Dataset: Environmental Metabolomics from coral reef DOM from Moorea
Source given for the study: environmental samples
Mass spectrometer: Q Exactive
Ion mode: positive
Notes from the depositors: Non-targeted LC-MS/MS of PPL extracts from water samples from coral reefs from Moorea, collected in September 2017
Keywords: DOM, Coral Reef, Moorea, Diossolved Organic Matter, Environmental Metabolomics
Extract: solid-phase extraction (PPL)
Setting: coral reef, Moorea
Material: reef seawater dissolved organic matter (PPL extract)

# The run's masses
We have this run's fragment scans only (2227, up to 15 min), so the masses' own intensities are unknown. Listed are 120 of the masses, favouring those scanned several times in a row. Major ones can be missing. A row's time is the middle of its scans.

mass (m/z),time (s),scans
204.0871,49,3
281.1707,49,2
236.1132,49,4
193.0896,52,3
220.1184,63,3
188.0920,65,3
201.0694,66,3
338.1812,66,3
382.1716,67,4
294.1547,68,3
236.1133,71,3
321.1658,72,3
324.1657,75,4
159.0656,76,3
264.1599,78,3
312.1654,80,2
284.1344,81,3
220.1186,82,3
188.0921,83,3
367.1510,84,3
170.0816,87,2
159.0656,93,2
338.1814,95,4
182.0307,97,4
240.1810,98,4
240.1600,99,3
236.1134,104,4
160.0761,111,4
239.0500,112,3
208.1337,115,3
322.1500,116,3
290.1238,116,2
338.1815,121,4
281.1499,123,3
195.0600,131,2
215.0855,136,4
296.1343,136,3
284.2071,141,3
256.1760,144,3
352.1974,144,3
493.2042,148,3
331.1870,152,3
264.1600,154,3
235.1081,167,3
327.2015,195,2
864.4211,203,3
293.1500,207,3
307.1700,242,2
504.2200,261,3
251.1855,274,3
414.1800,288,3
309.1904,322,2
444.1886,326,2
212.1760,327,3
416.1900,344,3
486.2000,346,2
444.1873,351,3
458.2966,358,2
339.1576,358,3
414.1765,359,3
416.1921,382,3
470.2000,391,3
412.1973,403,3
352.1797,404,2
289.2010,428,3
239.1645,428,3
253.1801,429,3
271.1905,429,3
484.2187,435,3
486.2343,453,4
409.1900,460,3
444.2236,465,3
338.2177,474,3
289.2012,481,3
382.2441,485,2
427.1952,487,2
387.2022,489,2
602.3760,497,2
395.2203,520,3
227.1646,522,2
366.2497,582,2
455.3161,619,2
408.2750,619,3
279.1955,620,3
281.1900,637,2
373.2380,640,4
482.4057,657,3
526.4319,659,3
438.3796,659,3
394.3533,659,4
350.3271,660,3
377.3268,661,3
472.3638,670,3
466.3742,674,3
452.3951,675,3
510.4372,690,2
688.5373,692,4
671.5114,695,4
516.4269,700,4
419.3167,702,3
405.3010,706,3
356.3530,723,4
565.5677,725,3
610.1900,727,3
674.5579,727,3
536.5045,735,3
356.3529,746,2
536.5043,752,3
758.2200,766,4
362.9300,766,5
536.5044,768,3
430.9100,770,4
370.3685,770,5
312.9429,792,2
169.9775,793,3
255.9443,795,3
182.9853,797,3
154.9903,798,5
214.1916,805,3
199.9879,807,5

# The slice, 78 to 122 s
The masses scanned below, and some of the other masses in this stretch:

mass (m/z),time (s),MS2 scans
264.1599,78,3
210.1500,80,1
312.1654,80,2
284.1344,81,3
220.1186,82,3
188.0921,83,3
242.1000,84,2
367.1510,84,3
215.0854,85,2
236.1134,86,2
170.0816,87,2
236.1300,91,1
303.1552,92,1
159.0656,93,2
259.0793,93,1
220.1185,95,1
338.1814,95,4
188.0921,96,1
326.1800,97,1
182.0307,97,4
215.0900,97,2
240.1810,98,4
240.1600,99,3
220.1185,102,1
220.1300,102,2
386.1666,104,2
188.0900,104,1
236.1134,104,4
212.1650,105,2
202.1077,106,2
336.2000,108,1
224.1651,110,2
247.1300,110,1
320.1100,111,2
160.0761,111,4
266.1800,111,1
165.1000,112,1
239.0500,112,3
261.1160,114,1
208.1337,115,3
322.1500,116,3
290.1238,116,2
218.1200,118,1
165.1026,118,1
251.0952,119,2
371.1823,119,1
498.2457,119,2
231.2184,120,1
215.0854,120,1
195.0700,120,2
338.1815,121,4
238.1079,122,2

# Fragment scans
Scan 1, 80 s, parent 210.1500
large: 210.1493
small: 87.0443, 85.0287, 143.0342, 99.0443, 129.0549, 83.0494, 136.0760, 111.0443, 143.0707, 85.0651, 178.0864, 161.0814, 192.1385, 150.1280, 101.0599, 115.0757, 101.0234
The ion is C12H20NO2+. Confidence 1.00.
Assigned peaks: 210.1493: C12H20NO2+ precursor | 192.1385: C12H18NO+ (H2O lost) | 150.1280: C10H16N+ (C2H4O2 lost) | 136.0760: C8H10NO+ (C4H10O lost) | 115.0757: C6H11O2+ (C6H9N lost) | 111.0443: C6H7O2+ (C6H13N lost) | 101.0599: C5H9O2+ | 99.0443: C5H7O2+ | 87.0443: C4H7O2+ | 85.0651: C5H9O+ | 85.0287: C4H5O2+ | 83.0494: C5H7O+

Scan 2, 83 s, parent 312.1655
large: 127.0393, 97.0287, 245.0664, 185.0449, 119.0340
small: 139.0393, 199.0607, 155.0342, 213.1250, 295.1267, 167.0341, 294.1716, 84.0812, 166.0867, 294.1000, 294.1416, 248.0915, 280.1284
The ion is C12H26NO8+. Another ion of the same compound would help confirm this. Confidence 0.92.
Assigned peaks: 199.0607: C9H11O5+ | 167.0341: C8H7O4+ | 166.0867: C9H12NO2+ | 155.0342: C7H7O4+ | 139.0393: C7H7O3+ | 127.0393: C6H7O3+ | 119.0340: C4H7O4+ | 97.0287: C5H5O2+ | 84.0812: C5H10N+

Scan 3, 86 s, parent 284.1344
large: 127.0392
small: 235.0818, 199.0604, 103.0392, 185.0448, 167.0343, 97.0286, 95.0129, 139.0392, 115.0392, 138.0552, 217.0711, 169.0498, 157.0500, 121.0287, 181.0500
Ion C10H22NO8+, likely [M+NH4]+ of C10H18O8; structure open. Confidence 0.99.
Ranked candidates for C10H18O8 [M+NH4]+: COC(=O)C1(OC)CC(O)C(O)C(C(O)CO)O1 (in silico): 16% | COC1(C(=O)O)CC(O)CC(C(O)C(O)CO)O1: 4% | not listed: 80%
Assigned peaks: 235.0818: C9H15O7+ | 199.0604: C9H11O5+ | 185.0448: C8H9O5+ | 167.0343: C8H7O4+ | 139.0392: C7H7O3+ | 127.0392: C6H7O3+ | 115.0392: C5H7O3+ | 103.0392: C4H7O3+ | 97.0286: C5H5O2+ | 95.0129: C5H3O2+

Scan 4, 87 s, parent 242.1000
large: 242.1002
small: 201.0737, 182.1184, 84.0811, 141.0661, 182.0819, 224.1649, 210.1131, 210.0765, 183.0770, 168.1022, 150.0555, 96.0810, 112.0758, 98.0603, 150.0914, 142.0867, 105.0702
Best ion formula, uncertain: C9H17NNaO5+. A better scan would help confirm this. Confidence 0.78.
Assigned peaks: 242.1002: C9H17NNaO5+ precursor | 201.0737: C7H14NaO5+ (C2H3N lost) | 182.0819: C9H12NO3+ | 168.1022: C9H14NO2+ | 150.0914: C9H12NO+ | 150.0555: C8H8NO2+ | 142.0867: C7H12NO2+ | 112.0758: C6H10NO+ | 105.0702: C8H9+ | 98.0603: C5H8NO+ | 96.0810: C6H10N+ | 84.0811: C5H10N+

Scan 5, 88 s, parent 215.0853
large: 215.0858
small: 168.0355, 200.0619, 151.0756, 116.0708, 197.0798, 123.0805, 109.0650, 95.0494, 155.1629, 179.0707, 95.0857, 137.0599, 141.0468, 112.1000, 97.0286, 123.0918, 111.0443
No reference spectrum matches. Ranked ion formulas (unconfirmed): C9H15N2O2S+ 0.53. If C9H15N2O2S+: fragment formulas: 151.0756 C9H11O2+, 137.0599 C8H9O2+, 123.0918 C7H11N2+, 123.0805 C8H11O+, 116.0708 C5H10NO2+, 111.0443 C6H7O2+, 109.0650 C7H9O+, 97.0286 C5H5O2+, 95.0857 C7H11+, 95.0494 C6H7O+.

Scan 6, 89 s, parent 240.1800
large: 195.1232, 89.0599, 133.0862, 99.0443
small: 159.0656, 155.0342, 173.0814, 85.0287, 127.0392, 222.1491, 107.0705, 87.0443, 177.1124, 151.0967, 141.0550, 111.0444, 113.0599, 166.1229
Ion C10H26NO5+, likely [M+NH4]+ of C10H22O5; structure open. Confidence 0.91.
Assigned peaks: 195.1232: C8H19O5+ (C2H7N lost) | 177.1124: C8H17O4+ | 151.0967: C6H15O4+ (C4H11NO lost) | 111.0444: C6H7O2+ | 107.0705: C4H11O3+ | 99.0443: C5H7O2+ | 89.0599: C4H9O2+ | 87.0443: C4H7O2+ | 85.0287: C4H5O2+

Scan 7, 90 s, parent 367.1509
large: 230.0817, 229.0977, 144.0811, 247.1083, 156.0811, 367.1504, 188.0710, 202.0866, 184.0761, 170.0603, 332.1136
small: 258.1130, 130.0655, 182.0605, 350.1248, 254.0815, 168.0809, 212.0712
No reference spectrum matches. Ranked ion formulas (unconfirmed): C17H23N2O7+ 0.86. Top candidate: [M+H]+ of C17H22N2O7. If C17H23N2O7+: peaks explained: 350.1248 C17H20NO7+, 332.1136 C17H18NO6+, 258.1130 C15H16NO3+, 254.0815 C15H12NO3+, 247.1083 C13H15N2O3+, 230.0817 C13H12NO3+, 229.0977 C13H13N2O2+, 202.0866 C12H12NO2+, 188.0710 C11H10NO2+, 184.0761 C12H10NO+, 182.0605 C12H8NO+, 170.0603 C11H8NO+, 168.0809 C12H10N+, 156.0811 C11H10N+, 144.0811 C10H10N+, 130.0655 C9H8N+. Mass differences fit NH3 to 350.1248, H2O + NH3 to 332.1136.

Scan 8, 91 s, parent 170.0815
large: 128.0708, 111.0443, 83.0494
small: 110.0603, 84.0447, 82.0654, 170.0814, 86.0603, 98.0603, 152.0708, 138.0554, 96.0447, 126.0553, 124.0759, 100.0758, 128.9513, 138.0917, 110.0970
The ion is C8H12NO3+. May be an in-source fragment. Confidence 1.00.
Assigned peaks: 170.0814: C8H12NO3+ precursor | 152.0708: C8H10NO2+ (H2O lost) | 138.0554: C7H8NO2+ (CH4O lost) | 128.0708: C6H10NO2+ (C2H2O lost) | 126.0553: C6H8NO2+ (C2H4O lost) | 124.0759: C7H10NO+ (CH2O2 lost) | 111.0443: C6H7O2+ (C2H5NO lost) | 110.0603: C6H8NO+ (C2H4O2 lost) | 100.0758: C5H10NO+ (C3H2O2 lost) | 98.0603: C5H8NO+ (C3H4O2 lost) | 96.0447: C5H6NO+ (C3H6O2 lost) | 86.0603: C4H8NO+ (C4H4O2 lost) | 84.0447: C4H6NO+ (C4H6O2 lost) | 83.0494: C5H7O+ (C3H5NO2 lost) | 82.0654: C5H8N+ (C3H4O3 lost)

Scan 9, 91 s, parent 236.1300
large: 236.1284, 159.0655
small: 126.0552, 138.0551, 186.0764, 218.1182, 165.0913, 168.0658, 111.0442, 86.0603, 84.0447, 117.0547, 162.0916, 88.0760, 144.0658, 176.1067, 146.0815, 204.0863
Ion C13H18NO3+, likely [M+H]+ of C13H17NO3; structure open.

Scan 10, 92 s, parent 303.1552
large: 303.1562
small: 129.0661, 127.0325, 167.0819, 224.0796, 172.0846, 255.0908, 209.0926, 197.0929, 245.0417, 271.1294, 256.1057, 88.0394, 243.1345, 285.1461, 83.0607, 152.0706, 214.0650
Best ion formula, uncertain: C13H23N2O6+. Another ion of the same compound would help confirm this. Confidence 0.86.
Assigned peaks: 303.1562: C13H23N2O6+ precursor | 271.1294: C12H19N2O5+ (CH4O lost) | 256.1057: C11H16N2O5+• | 243.1345: C11H19N2O4+ (C2H4O2 lost) | 224.0796: C10H12N2O4+• | 209.0926: C10H13N2O3+ | 197.0929: C9H13N2O3+ | 167.0819: C8H11N2O2+ | 152.0706: C8H10NO2+ | 129.0661: C5H9N2O2+ | 88.0394: C3H6NO2+ | 83.0607: C4H7N2+

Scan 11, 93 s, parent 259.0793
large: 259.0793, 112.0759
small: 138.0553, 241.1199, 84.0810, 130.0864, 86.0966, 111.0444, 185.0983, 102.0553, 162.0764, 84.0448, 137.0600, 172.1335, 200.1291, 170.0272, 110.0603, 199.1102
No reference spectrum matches. No formula scored well. Fragments with one fitting formula: 138.0553 C7H8NO2+, 112.0759 C6H10NO+, 110.0603 C6H8NO+, 102.0553 C4H8NO2+, 84.0810 C5H10N+, 84.0448 C4H6NO+.

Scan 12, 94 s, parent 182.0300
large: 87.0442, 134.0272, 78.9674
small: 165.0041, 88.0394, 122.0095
Ion C5H12NO2S2+, likely [M+H]+ of C5H11NO2S2; structure open. Confidence 0.99.
Assigned peaks: 165.0041: C5H9O2S2+ (NH3 lost) | 134.0272: C4H8NO2S+ (CH4S lost) | 88.0394: C3H6NO2+ (C2H6S2 lost) | 87.0442: C4H7O2+ (CH5NS2 lost) | 78.9674: CH3S2+

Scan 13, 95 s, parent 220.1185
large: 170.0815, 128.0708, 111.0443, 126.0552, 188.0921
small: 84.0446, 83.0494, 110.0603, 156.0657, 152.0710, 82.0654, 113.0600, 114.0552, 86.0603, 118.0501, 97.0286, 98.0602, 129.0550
The ion is C9H18NO5+. Confidence 1.00.
Assigned peaks: 188.0921: C8H14NO4+ (CH4O lost) | 170.0815: C8H12NO3+ | 156.0657: C7H10NO3+ | 152.0710: C8H10NO2+ | 129.0550: C6H9O3+ (C3H9NO2 lost) | 128.0708: C6H10NO2+ (C3H8O3 lost) | 126.0552: C6H8NO2+ | 118.0501: C4H8NO3+ | 114.0552: C5H8NO2+ | 113.0600: C6H9O2+ | 111.0443: C6H7O2+ | 110.0603: C6H8NO+ | 98.0602: C5H8NO+ | 97.0286: C5H5O2+ | 86.0603: C4H8NO+ | 84.0446: C4H6NO+ | 83.0494: C5H7O+ | 82.0654: C5H8N+

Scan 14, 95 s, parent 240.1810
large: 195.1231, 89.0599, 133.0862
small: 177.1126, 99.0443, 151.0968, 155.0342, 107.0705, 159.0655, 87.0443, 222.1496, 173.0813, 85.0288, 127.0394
Ion C10H26NO5+, likely [M+NH4]+ of C10H22O5; structure open. Confidence 0.93.
Ranked candidates for C10H22O5 [M+NH4]+: 3,6,9,12-Tetraoxatetradecan-1-ol, CCOCCOCCOCCOCCO: 43% | not listed: 57%
Assigned peaks: 195.1231: C8H19O5+ (C2H7N lost) | 177.1126: C8H17O4+ | 151.0968: C6H15O4+ (C4H11NO lost) | 107.0705: C4H11O3+ | 99.0443: C5H7O2+ | 89.0599: C4H9O2+

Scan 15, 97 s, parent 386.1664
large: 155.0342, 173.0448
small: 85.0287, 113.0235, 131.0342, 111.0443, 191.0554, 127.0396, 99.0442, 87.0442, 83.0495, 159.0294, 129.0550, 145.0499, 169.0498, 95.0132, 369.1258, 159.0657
Ion C14H28NO11+, likely [M+NH4]+ of C14H24O11; structure open. Confidence 1.00.
Assigned peaks: 191.0554: C7H11O6+ | 173.0448: C7H9O5+ | 169.0498: C8H9O4+ | 159.0294: C6H7O5+ | 155.0342: C7H7O4+ | 145.0499: C6H9O4+ | 131.0342: C5H7O4+ | 129.0550: C6H9O3+ | 127.0396: C6H7O3+ | 113.0235: C5H5O3+ | 111.0443: C6H7O2+ | 99.0442: C5H7O2+ | 87.0442: C4H7O2+ | 85.0287: C4H5O2+ | 83.0495: C5H7O+

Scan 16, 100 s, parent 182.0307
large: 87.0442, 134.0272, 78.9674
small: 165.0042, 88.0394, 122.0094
Ion C5H12NO2S2+, likely [M+H]+ of C5H11NO2S2; structure open. Confidence 0.99.
Assigned peaks: 165.0042: C5H9O2S2+ (NH3 lost) | 134.0272: C4H8NO2S+ (CH4S lost) | 88.0394: C3H6NO2+ (C2H6S2 lost) | 87.0442: C4H7O2+ (CH5NS2 lost) | 78.9674: CH3S2+

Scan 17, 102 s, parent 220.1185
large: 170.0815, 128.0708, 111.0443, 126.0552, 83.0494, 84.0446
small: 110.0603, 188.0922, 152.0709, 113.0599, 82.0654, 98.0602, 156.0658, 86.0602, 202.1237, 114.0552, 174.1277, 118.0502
Ion C9H18NO5+, likely [M+H]+ of C9H17NO5; structure open. Confidence 0.98. Class: Organooxygen compounds.
Assigned peaks: 188.0922: C8H14NO4+ (CH4O lost) | 170.0815: C8H12NO3+ | 156.0658: C7H10NO3+ | 152.0709: C8H10NO2+ | 128.0708: C6H10NO2+ (C3H8O3 lost) | 126.0552: C6H8NO2+ | 114.0552: C5H8NO2+ | 113.0599: C6H9O2+ | 111.0443: C6H7O2+ | 110.0603: C6H8NO+ | 98.0602: C5H8NO+ | 86.0602: C4H8NO+ | 84.0446: C4H6NO+ | 83.0494: C5H7O+ | 82.0654: C5H8N+

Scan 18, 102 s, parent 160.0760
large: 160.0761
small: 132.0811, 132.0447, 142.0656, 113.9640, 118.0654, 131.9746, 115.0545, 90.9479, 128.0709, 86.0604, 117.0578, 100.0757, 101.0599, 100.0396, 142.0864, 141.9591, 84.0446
The ion is C10H10NO+. Confidence 1.00.
Assigned peaks: 160.0761: C10H10NO+ precursor | 142.0656: C10H8N+ (H2O lost) | 132.0811: C9H10N+ (CO lost) | 132.0447: C8H6NO+ (C2H4 lost) | 118.0654: C8H8N+ (C2H2O lost) | 115.0545: C9H7+ (CH3NO lost)

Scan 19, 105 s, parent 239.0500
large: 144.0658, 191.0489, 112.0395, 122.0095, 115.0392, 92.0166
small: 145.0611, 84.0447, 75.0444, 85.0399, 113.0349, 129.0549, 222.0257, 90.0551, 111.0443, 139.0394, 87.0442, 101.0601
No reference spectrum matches. No formula scored well. Fragments with one fitting formula: 139.0394 C7H7O3+, 113.0349 C4H5N2O2+, 112.0395 C5H6NO2+, 111.0443 C6H7O2+, 85.0399 C3H5N2O+, 84.0447 C4H6NO+. Possible markers: 84.0447 (glutamate or glutamine fragment).

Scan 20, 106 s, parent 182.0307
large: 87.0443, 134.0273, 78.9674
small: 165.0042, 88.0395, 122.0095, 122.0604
Ion C5H12NO2S2+, likely [M+H]+ of C5H11NO2S2; structure open. Confidence 0.99. Class: Carboxylic acids and derivatives.
Assigned peaks: 165.0042: C5H9O2S2+ (NH3 lost) | 134.0273: C4H8NO2S+ (CH4S lost) | 122.0095: C3H8NS2+ (C2H4O2 lost) | 88.0395: C3H6NO2+ (C2H6S2 lost) | 87.0443: C4H7O2+ (CH5NS2 lost) | 78.9674: CH3S2+

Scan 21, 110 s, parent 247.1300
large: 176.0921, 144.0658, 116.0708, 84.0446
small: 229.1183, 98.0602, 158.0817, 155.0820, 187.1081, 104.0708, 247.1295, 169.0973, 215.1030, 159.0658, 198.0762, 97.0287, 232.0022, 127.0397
Ion C10H19N2O5+, likely [M+H]+ of C10H18N2O5; structure open. Confidence 0.98.
Assigned peaks: 247.1295: C10H19N2O5+ precursor | 229.1183: C10H17N2O4+ (H2O lost) | 215.1030: C9H15N2O4+ (CH4O lost) | 198.0762: C9H12NO4+ | 187.1081: C8H15N2O3+ (C2H4O2 lost) | 176.0921: C7H14NO4+ (C3H5NO lost) | 169.0973: C8H13N2O2+ (C2H6O3 lost) | 159.0658: C7H11O4+ (C3H8N2O lost) | 158.0817: C7H12NO3+ (C3H7NO2 lost) | 155.0820: C7H11N2O2+ (C3H8O3 lost) | 144.0658: C6H10NO3+ | 116.0708: C5H10NO2+ | 104.0708: C4H10NO2+ | 98.0602: C5H8NO+ | 84.0446: C4H6NO+

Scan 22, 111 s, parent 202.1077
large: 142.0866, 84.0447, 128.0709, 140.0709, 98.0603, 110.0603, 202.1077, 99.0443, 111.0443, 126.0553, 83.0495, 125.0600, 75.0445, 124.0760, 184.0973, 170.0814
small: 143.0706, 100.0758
The ion is C9H16NO4+. Confidence 1.00.
Assigned peaks: 202.1077: C9H16NO4+ precursor | 184.0973: C9H14NO3+ (H2O lost) | 170.0814: C8H12NO3+ (CH4O lost) | 143.0706: C7H11O3+ (C2H5NO lost) | 142.0866: C7H12NO2+ (C2H4O2 lost) | 140.0709: C7H10NO2+ (C2H6O2 lost) | 128.0709: C6H10NO2+ (C3H6O2 lost) | 126.0553: C6H8NO2+ (C3H8O2 lost) | 125.0600: C7H9O2+ (C2H7NO2 lost) | 124.0760: C7H10NO+ (C2H6O3 lost) | 111.0443: C6H7O2+ (C3H9NO2 lost) | 110.0603: C6H8NO+ (C3H8O3 lost) | 100.0758: C5H10NO+ | 99.0443: C5H7O2+ | 98.0603: C5H8NO+ | 84.0447: C4H6NO+ | 83.0495: C5H7O+ | 75.0445: C3H7O2+

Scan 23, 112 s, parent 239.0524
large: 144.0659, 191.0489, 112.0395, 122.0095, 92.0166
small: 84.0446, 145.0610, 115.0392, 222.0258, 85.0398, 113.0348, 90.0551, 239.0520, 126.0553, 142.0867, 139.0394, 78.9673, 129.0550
Ion C7H15N2O3S2+, likely [M+H]+ of C7H14N2O3S2; structure open. Confidence 0.91. Class: Carboxylic acids and derivatives.
Ranked candidates for C7H14N2O3S2 [M+H]+: CSSCC(N)C(=O)NC(C)C(=O)O (in silico): 8% | COC(=O)CNC(=O)C(N)CSSC (in silico): 4% | not listed: 88%
Assigned peaks: 239.0520: C7H15N2O3S2+ precursor | 222.0258: C7H12NO3S2+ (NH3 lost) | 191.0489: C6H11N2O3S+ (CH4S lost) | 145.0610: C5H9N2O3+ (C2H6S2 lost) | 144.0659: C6H10NO3+ (CH5NS2 lost) | 122.0095: C3H8NS2+ | 115.0392: C5H7O3+ | 113.0348: C4H5N2O2+ | 112.0395: C5H6NO2+ | 92.0166: C2H6NOS+ | 90.0551: C3H8NO2+ | 85.0398: C3H5N2O+ | 84.0446: C4H6NO+

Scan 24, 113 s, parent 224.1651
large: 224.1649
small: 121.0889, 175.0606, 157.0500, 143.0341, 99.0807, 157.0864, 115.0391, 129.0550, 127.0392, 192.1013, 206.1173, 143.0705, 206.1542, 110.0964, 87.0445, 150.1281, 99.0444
Best ion formula, uncertain: C13H22NO2+. A better scan would help confirm this.

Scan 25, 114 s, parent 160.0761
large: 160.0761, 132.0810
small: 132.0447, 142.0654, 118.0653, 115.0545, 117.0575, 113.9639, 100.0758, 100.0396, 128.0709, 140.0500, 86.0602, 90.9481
The ion is C10H10NO+. Confidence 1.00.
Assigned peaks: 160.0761: C10H10NO+ precursor | 142.0654: C10H8N+ (H2O lost) | 132.0810: C9H10N+ (CO lost) | 132.0447: C8H6NO+ (C2H4 lost) | 118.0653: C8H8N+ (C2H2O lost) | 115.0545: C9H7+ (CH3NO lost)

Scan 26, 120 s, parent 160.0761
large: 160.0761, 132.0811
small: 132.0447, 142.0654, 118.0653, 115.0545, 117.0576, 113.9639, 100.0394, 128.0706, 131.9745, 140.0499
The ion is C10H10NO+. Confidence 1.00.
Assigned peaks: 160.0761: C10H10NO+ precursor | 142.0654: C10H8N+ (H2O lost) | 132.0811: C9H10N+ (CO lost) | 132.0447: C8H6NO+ (C2H4 lost) | 118.0653: C8H8N+ (C2H2O lost) | 115.0545: C9H7+ (CH3NO lost)

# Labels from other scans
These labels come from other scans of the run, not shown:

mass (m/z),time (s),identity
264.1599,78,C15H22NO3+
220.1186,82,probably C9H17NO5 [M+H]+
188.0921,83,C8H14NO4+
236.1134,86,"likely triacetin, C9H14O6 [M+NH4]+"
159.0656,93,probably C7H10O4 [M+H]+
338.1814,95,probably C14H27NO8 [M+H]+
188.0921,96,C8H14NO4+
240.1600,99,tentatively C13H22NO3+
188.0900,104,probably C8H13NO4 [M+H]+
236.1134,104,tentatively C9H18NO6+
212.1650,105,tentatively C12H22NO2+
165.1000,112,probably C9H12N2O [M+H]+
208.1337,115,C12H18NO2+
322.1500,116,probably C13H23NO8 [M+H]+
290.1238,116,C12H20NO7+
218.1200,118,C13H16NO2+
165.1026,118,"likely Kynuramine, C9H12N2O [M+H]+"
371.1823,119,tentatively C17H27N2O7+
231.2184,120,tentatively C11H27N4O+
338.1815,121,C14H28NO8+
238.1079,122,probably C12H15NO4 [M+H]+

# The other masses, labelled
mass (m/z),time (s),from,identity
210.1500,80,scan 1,C12H20NO2+
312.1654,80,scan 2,probably C12H26NO8+
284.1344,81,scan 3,probably C10H18O8 [M+NH4]+
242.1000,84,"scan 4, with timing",probably [M+Na]+ of the molecule that gives 220.1186 (C9H17NO5)
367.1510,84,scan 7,unassigned
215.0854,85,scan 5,unassigned
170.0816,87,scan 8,C8H12NO3+
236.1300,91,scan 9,probably C13H17NO3 [M+H]+
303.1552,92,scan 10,tentatively C13H23N2O6+
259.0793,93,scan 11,unassigned
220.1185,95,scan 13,C9H18NO5+
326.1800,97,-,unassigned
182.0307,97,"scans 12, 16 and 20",probably C5H11NO2S2 [M+H]+
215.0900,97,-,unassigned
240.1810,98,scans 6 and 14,probably C10H22O5 [M+NH4]+
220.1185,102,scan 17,probably C9H17NO5 [M+H]+
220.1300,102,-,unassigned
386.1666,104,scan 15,probably C14H24O11 [M+NH4]+
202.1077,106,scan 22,C9H16NO4+
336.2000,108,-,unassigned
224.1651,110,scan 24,tentatively C13H22NO2+
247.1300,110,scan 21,probably C10H18N2O5 [M+H]+
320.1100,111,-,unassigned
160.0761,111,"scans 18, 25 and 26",C10H10NO+
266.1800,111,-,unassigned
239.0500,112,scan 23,probably C7H14N2O3S2 [M+H]+
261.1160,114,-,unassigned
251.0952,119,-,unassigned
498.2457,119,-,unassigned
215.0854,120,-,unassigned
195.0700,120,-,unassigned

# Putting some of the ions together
- At 82 s, 2 masses probably come from one molecule, C9H17NO5: 220.1186 [M+H]+ and 242.1000 [M+Na]+.